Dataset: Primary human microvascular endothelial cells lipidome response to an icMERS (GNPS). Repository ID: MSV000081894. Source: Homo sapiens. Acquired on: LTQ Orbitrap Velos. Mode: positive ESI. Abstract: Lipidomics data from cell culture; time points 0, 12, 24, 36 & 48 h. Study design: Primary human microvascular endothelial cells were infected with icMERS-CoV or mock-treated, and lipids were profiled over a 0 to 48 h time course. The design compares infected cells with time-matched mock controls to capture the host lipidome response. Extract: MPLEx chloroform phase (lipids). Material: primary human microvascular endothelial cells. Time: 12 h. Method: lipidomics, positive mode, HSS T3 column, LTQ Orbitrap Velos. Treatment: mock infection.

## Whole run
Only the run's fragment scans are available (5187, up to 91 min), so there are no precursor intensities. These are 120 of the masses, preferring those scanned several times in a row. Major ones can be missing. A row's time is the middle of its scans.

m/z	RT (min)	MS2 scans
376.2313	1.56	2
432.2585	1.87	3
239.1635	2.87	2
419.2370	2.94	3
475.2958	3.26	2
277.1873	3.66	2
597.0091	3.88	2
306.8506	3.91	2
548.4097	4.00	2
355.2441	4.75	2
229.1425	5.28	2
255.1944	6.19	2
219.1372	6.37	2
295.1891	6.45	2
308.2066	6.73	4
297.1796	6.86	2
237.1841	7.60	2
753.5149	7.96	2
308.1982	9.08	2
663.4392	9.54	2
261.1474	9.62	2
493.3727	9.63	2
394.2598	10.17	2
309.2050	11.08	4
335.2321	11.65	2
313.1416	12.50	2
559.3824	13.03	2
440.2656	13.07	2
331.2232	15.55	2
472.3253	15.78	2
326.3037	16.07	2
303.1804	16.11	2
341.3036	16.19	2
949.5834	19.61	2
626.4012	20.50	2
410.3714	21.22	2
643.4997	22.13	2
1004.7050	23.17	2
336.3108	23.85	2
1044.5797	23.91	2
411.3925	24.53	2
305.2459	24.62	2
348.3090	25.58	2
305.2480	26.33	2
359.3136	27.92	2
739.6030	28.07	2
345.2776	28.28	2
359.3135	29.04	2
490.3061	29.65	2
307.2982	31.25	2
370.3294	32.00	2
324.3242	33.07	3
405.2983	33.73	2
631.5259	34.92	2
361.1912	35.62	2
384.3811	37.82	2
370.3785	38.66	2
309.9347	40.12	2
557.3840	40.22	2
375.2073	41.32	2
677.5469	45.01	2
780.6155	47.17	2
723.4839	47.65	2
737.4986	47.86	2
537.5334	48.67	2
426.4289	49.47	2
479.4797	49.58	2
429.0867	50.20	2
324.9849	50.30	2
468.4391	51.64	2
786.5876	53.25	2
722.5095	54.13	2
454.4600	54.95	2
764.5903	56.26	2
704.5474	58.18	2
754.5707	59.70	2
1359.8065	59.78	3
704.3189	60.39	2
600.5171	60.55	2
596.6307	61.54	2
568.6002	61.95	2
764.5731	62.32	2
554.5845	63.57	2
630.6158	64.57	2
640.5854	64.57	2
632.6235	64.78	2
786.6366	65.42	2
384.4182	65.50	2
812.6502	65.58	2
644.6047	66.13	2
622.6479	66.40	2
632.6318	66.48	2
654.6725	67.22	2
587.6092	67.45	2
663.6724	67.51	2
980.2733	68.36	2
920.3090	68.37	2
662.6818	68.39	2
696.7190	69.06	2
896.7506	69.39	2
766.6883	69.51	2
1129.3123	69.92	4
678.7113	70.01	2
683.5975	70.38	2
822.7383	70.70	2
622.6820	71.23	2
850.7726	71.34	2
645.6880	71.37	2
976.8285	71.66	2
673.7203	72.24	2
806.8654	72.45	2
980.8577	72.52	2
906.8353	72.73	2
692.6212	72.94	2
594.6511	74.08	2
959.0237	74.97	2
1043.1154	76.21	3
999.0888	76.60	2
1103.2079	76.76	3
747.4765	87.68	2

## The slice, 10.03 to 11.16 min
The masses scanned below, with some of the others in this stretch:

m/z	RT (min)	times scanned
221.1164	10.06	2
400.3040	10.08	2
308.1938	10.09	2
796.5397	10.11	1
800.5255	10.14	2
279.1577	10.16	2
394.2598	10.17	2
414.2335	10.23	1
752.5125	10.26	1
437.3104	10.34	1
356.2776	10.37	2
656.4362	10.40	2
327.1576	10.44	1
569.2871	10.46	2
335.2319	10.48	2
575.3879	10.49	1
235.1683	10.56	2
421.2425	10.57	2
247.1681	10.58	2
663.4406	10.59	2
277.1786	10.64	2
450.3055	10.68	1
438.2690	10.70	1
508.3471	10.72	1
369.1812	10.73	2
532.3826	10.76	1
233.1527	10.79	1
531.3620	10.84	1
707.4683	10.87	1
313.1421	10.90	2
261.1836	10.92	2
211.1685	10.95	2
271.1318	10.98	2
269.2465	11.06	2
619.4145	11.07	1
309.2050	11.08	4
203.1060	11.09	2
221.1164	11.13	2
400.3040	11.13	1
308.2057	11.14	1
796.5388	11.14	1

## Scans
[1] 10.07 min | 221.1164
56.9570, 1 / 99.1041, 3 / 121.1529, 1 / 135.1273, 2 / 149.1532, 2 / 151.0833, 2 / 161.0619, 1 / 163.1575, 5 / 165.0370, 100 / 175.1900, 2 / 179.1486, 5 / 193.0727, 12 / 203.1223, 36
The ion is C13H17O3+. A better scan would help confirm this. Some main peaks are unassigned, so the spectrum may be mixed.

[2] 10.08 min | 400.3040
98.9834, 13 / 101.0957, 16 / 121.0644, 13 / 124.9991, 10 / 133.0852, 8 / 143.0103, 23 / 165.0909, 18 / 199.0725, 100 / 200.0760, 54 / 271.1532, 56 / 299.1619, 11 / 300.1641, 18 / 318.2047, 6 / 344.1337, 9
The ion is C22H42NO5+. A better scan would help confirm this. Some main peaks are unassigned, so the spectrum may be mixed.

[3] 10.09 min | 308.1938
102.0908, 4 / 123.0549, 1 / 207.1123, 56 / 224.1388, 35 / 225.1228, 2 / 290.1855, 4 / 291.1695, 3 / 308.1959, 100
Likely formula C16H25N3O3 ([M+H]+, ion C16H26N3O3+).
Peak assignments: 102.0908 C5H12NO+ | 207.1123 C11H15N2O2+ | 224.1388 C11H18N3O2+ loss of C5H8O | 290.1855 C16H24N3O2+ loss of H2O | 291.1695 C16H23N2O3+ loss of NH3 | 308.1959 precursor

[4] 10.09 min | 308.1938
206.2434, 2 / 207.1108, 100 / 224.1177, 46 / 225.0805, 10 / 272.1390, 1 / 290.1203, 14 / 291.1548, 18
The ion is C16H26N3O3+. A better scan would help confirm this.

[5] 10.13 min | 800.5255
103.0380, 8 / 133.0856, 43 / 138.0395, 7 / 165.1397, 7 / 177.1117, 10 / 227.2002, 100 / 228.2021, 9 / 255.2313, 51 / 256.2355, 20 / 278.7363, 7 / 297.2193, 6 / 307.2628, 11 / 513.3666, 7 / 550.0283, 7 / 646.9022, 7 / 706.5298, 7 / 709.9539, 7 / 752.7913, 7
Ion formula probably C42H70N7O8+. This ion alone may not settle the call.
Peak assignments: 103.0380 C4H7O3+ | 138.0395 C3H8NO5+ | 227.2002 C14H27O2+ | 255.2313 C16H31O2+ | 307.2628 C20H35O2+ | 513.3666 C31H49N2O4+

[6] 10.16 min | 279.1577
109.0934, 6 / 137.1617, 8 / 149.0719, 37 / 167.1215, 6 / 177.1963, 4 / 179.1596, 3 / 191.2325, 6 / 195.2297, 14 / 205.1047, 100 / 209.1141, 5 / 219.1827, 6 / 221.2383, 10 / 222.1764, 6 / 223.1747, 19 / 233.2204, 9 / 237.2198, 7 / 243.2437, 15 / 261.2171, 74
The ion is C16H23O4+. A better scan would help confirm this. Some main peaks are unassigned, so the spectrum may be mixed.

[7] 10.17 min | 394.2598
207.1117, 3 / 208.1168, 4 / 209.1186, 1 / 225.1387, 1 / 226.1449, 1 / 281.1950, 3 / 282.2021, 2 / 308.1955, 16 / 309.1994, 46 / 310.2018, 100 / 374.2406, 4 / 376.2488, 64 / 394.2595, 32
Ion formula probably C19H40NO5S+. A better scan would help confirm this.

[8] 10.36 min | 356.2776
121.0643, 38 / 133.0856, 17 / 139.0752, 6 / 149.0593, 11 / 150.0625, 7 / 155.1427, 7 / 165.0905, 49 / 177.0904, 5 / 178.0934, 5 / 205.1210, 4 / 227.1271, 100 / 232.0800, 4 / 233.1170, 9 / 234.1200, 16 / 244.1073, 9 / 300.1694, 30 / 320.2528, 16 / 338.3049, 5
Likely formula C20H34O4 ([M+NH4]+, ion C20H38NO4+).
Peak assignments: 121.0643 C8H9O+ | 139.0752 C8H11O2+ | 149.0593 C9H9O2+ | 155.1427 C10H19O+ | 165.0905 C10H13O2+ | 177.0904 C11H13O2+ | 227.1271 C12H19O4+
Ranked candidates for C20H34O4 [M+NH4]+: 0.32 CC(C)(C)CC(C)(C)c1ccc(OCCOCCOCCO)cc1 | 0.05 2-[2-(2-octoxyethoxy)ethoxy]ethoxybenzene, CCCCCCCCOCCOCCOCCOc1ccccc1 | 0.63 none of these

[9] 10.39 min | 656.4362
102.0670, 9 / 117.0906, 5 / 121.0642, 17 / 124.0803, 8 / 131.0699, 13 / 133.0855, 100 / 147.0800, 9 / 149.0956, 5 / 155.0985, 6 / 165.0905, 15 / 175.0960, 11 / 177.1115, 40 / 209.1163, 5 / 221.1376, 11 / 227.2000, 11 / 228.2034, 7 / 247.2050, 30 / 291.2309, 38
Fragments with one fitting formula: 149.0956 C10H13O+, 133.0855 C6H13O3+, 131.0699 C6H11O3+, 117.0906 C6H13O2+. Commonly read as 133.0855 (polyethylene glycol unit), though other structures fit. Ranked ion formulas (unconfirmed): C35H62NO10+, score 0.13. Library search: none.

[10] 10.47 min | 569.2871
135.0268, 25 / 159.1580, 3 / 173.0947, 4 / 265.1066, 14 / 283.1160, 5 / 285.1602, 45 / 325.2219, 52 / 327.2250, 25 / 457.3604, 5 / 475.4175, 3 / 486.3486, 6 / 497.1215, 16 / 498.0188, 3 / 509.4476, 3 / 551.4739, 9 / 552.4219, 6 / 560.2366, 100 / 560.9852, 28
Ion formula probably C36H41O6+. A better scan would help confirm this. Some main peaks are unassigned, so the spectrum may be mixed.

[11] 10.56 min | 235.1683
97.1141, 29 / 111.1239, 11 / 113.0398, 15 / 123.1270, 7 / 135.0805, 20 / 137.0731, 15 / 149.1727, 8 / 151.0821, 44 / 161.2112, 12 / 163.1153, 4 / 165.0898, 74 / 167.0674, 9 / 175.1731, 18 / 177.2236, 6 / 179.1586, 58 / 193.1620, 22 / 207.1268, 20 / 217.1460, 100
Ion formula probably C15H23O2+. Some main peaks are unassigned, so the spectrum may be mixed.

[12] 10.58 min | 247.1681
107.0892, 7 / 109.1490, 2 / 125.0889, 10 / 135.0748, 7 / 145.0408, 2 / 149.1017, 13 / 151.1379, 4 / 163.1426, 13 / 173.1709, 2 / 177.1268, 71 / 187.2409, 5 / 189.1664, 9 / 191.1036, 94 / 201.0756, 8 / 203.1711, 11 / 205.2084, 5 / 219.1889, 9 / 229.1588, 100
Ion formula probably C16H23O2+.
Peak assignments: 177.1268 C12H17O+ loss of C4H6O | 229.1588 C16H21O+ loss of H2O

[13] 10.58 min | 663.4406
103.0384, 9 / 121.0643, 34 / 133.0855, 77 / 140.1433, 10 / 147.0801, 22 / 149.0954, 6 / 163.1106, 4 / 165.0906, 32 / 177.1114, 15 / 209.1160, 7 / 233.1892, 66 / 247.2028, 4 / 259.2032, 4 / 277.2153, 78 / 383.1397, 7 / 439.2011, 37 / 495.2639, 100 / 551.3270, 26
Fragments with one fitting formula: 140.1433 C9H18N+, 133.0855 C6H13O3+, 121.0643 C8H9O+, 103.0384 C4H7O3+. Commonly read as 133.0855 (polyethylene glycol unit), though other structures fit. No confident formula. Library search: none.

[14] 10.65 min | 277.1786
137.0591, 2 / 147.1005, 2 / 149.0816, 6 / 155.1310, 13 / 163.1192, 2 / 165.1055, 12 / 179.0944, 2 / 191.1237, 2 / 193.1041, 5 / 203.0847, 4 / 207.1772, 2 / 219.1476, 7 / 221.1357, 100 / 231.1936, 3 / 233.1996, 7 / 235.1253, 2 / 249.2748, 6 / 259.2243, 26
The ion is C17H25O3+. A better scan would help confirm this. Some main peaks are unassigned, so the spectrum may be mixed.

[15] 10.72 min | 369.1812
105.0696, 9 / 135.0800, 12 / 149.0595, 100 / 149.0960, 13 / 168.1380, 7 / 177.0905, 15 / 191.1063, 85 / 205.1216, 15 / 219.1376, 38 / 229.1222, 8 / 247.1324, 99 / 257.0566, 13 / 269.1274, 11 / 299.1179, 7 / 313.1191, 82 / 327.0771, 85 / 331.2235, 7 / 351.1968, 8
Neutral losses: C4H8 to 313.1191. Fragments with one fitting formula: 168.1380 C10H18NO+, 149.0960 C10H13O+, 135.0800 C9H11O+, 105.0696 C8H9+. No confident formula. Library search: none.

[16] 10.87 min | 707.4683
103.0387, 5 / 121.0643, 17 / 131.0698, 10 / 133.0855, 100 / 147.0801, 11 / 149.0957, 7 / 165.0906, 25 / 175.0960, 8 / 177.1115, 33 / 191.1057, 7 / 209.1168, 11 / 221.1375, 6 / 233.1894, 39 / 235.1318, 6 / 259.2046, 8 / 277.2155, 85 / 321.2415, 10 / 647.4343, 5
Ranked ion formulas (unconfirmed): C40H67O10+, score 0.55. The first would be C40H66O10 as [M+H]+. If C40H67O10+: fragments: 321.2415 C20H33O3+, 277.2155 C18H29O2+, 259.2046 C18H27O+, 235.1318 C14H19O3+, 233.1894 C16H25O+, 209.1168 C12H17O3+, 191.1057 C12H15O2+, 175.0960 C8H15O4+, 165.0906 C10H13O2+, 149.0957 C10H13O+, 147.0801 C10H11O+, 131.0698 C6H11O3+, 121.0643 C8H9O+, 103.0387 C4H7O3+. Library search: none.

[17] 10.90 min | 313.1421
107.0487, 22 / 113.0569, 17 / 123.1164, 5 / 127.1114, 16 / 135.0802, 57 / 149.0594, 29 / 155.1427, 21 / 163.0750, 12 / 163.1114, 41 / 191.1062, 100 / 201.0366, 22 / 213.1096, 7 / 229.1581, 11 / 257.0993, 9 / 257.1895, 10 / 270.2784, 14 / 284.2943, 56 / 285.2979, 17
Likely formula C19H20O4 ([M+H]+, ion C19H21O4+).
Peak assignments: 107.0487 C7H7O+ | 123.1164 C9H15+ | 127.1114 C8H15O+ | 135.0802 C9H11O+ | 149.0594 C9H9O2+ | 163.0750 C10H11O2+ | 163.1114 C11H15O+ | 191.1062 C12H15O2+ | 229.1581 C16H21O+ loss of C3O3

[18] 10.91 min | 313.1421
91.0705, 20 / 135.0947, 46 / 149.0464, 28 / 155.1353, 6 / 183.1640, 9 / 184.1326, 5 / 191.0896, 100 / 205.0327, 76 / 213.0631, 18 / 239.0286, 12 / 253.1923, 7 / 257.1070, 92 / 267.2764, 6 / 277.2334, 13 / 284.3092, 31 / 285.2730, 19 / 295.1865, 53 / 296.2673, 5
The ion is C19H21O4+. A better scan would help confirm this. Some main peaks are unassigned, so the spectrum may be mixed.

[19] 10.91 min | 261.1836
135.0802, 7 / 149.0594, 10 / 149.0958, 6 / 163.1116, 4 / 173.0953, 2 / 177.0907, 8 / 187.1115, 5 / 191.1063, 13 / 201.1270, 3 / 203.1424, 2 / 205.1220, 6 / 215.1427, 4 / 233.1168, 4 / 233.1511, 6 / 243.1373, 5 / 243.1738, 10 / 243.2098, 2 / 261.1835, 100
Likely formula C17H24O2 ([M+H]+, ion C17H25O2+).
Peak assignments: 135.0802 C9H11O+ | 149.0594 C9H9O2+ | 149.0958 C10H13O+ | 163.1116 C11H15O+ loss of C6H10O | 173.0953 C12H13O+ loss of C5H12O | 177.0907 C11H13O2+ loss of C6H12 | 187.1115 C13H15O+ loss of C4H10O | 191.1063 C12H15O2+ loss of C5H10 | 201.1270 C14H17O+ loss of C3H8O | 203.1424 C14H19O+ loss of C3H6O | 205.1220 C13H17O2+ loss of C4H8 | 215.1427 C15H19O+ loss of C2H6O | 243.1738 C17H23O+ loss of H2O | 261.1835 precursor

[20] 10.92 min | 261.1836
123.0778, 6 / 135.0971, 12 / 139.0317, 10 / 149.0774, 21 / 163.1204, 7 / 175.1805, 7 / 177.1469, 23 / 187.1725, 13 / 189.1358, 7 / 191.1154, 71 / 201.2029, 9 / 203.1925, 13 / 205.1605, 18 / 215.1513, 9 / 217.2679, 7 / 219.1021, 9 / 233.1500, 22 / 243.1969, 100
The ion is C17H25O2+. A better scan would help confirm this. Some main peaks are unassigned, so the spectrum may be mixed.

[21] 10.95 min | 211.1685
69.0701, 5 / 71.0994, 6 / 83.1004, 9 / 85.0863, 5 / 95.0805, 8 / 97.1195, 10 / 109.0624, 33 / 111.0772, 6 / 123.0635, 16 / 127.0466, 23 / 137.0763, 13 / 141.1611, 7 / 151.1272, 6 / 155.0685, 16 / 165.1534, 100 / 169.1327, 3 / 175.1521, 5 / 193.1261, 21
The ion is C13H23O2+. A better scan would help confirm this. Some main peaks are unassigned, so the spectrum may be mixed.

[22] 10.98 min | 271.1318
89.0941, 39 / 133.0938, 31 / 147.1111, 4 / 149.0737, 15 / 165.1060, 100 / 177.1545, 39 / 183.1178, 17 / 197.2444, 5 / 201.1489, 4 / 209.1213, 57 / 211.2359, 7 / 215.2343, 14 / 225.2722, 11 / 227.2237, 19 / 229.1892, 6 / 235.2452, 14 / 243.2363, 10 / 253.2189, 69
The ion is C17H19O3+. A better scan would help confirm this. Some main peaks are unassigned, so the spectrum may be mixed.

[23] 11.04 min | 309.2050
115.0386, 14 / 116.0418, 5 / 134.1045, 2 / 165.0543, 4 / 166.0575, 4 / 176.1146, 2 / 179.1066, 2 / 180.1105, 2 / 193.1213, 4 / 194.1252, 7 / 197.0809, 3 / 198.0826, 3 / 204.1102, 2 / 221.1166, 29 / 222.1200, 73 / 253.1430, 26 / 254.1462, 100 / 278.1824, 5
The ion is C18H29O4+. A better scan would help confirm this. Some main peaks are unassigned, so the spectrum may be mixed.

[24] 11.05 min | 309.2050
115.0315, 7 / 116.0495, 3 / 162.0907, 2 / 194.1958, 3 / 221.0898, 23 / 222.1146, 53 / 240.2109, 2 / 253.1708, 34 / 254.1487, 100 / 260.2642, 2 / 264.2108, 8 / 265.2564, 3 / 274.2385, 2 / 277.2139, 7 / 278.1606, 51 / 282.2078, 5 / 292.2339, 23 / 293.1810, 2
The ion is C18H29O4+. A better scan would help confirm this. Some main peaks are unassigned, so the spectrum may be mixed.

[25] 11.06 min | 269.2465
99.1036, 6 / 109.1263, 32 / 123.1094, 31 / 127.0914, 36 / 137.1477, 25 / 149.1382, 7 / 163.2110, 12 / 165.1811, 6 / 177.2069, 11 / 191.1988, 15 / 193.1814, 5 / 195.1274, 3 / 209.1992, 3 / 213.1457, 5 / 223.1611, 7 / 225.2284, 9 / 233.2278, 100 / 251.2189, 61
The ion is C17H33O2+. A better scan would help confirm this. Some main peaks are unassigned, so the spectrum may be mixed.

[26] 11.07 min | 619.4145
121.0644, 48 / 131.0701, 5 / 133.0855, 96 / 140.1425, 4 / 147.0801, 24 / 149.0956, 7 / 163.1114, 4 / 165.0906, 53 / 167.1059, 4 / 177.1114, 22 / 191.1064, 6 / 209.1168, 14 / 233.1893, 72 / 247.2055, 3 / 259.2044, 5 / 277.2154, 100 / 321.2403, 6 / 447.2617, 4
Fragments with one fitting formula: 149.0956 C10H13O+, 133.0855 C6H13O3+, 121.0644 C8H9O+. Commonly read as 133.0855 (polyethylene glycol unit), though other structures fit. Ranked ion formulas (unconfirmed): C31H59N2O10+, score 0.29; C34H60NaO8+, score 0.09. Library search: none.

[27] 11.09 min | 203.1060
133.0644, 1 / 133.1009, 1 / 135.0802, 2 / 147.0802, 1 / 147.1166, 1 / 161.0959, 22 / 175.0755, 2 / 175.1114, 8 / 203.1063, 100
The ion is C13H15O2+.
Peak assignments: 135.0802 C9H11O+ loss of C4H4O | 161.0959 C11H13O+ loss of C2H2O | 175.0755 C11H11O2+ loss of C2H4 | 175.1114 C12H15O+ loss of CO | 203.1063 precursor

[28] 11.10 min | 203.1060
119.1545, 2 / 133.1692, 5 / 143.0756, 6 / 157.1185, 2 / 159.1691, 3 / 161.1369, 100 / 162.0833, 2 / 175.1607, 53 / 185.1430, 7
The ion is C13H15O2+. A better scan would help confirm this. Some main peaks are unassigned, so the spectrum may be mixed.

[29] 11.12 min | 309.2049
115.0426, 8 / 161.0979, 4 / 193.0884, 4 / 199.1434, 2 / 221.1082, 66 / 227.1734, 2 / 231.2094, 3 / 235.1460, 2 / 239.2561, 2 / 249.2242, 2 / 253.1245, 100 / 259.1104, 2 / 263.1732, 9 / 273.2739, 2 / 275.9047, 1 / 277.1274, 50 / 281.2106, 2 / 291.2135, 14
The ion is C18H29O4+. A better scan would help confirm this. Some main peaks are unassigned, so the spectrum may be mixed.

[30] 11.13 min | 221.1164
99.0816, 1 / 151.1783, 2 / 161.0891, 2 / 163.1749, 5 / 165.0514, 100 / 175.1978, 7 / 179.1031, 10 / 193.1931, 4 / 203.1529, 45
The ion is C13H17O3+. A better scan would help confirm this. Some main peaks are unassigned, so the spectrum may be mixed.

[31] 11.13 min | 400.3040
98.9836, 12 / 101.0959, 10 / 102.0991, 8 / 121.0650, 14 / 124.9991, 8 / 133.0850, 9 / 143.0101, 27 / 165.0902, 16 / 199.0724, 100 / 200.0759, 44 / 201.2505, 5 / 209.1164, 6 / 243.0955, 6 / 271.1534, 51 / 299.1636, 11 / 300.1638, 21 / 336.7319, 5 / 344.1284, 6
The ion is C22H42NO5+. Some main peaks are unassigned, so the spectrum may be mixed.

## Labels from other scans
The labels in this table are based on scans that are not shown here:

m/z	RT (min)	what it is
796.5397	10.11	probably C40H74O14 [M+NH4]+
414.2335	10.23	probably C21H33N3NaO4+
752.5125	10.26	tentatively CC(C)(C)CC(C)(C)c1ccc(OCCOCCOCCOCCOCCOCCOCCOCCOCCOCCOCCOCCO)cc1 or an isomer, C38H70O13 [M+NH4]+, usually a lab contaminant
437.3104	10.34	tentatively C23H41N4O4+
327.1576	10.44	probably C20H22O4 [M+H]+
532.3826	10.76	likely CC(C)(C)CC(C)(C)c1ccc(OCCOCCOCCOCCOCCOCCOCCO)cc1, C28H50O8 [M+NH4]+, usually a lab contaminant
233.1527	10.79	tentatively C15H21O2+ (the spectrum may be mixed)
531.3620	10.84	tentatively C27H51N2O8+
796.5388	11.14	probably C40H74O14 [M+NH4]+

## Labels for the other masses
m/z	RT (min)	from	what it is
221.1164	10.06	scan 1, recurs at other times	probably C13H17O3+ (the spectrum may be mixed) (perhaps background, or a peak's tail)
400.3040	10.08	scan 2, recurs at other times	probably C22H42NO5+ (the spectrum may be mixed) (perhaps background, or a peak's tail)
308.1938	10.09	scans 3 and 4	probably C16H25N3O3 [M+H]+
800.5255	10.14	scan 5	tentatively C42H70N7O8+
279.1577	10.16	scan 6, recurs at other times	probably C16H23O4+ (the spectrum may be mixed) (perhaps background, or a peak's tail)
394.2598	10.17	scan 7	tentatively C19H40NO5S+
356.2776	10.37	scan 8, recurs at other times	probably C20H34O4 [M+NH4]+ (perhaps background, or a peak's tail)
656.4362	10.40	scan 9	unassigned
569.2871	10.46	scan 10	tentatively C36H41O6+ (the spectrum may be mixed)
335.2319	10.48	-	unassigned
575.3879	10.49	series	likely an ethoxylated polymer, in a series 44.026 Da apart in neutral mass
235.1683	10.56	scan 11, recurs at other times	tentatively C15H23O2+ (the spectrum may be mixed) (perhaps background, or a peak's tail)
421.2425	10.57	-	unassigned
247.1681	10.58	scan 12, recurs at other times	tentatively C16H23O2+ (perhaps background, or a peak's tail)
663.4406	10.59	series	likely an ethoxylated polymer, in a series 44.026 Da apart in neutral mass
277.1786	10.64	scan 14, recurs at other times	probably C17H25O3+ (the spectrum may be mixed) (perhaps background, or a peak's tail)
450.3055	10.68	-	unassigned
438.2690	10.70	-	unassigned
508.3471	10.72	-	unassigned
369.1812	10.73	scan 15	unassigned
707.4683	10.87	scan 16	unassigned
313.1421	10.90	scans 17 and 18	probably C19H20O4 [M+H]+
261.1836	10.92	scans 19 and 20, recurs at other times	probably C17H24O2 [M+H]+ (perhaps background, or a peak's tail)
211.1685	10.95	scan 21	probably C13H23O2+ (the spectrum may be mixed)
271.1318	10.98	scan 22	probably C17H19O3+ (the spectrum may be mixed)
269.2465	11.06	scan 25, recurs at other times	probably C17H33O2+ (the spectrum may be mixed) (perhaps background, or a peak's tail)
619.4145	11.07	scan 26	unassigned
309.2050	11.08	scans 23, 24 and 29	probably C18H29O4+ (the spectrum may be mixed)
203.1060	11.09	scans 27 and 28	C13H15O2+
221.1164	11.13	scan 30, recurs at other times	probably C13H17O3+ (the spectrum may be mixed) (perhaps background, or a peak's tail)
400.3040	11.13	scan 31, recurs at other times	probably C22H42NO5+ (the spectrum may be mixed) (perhaps background, or a peak's tail)
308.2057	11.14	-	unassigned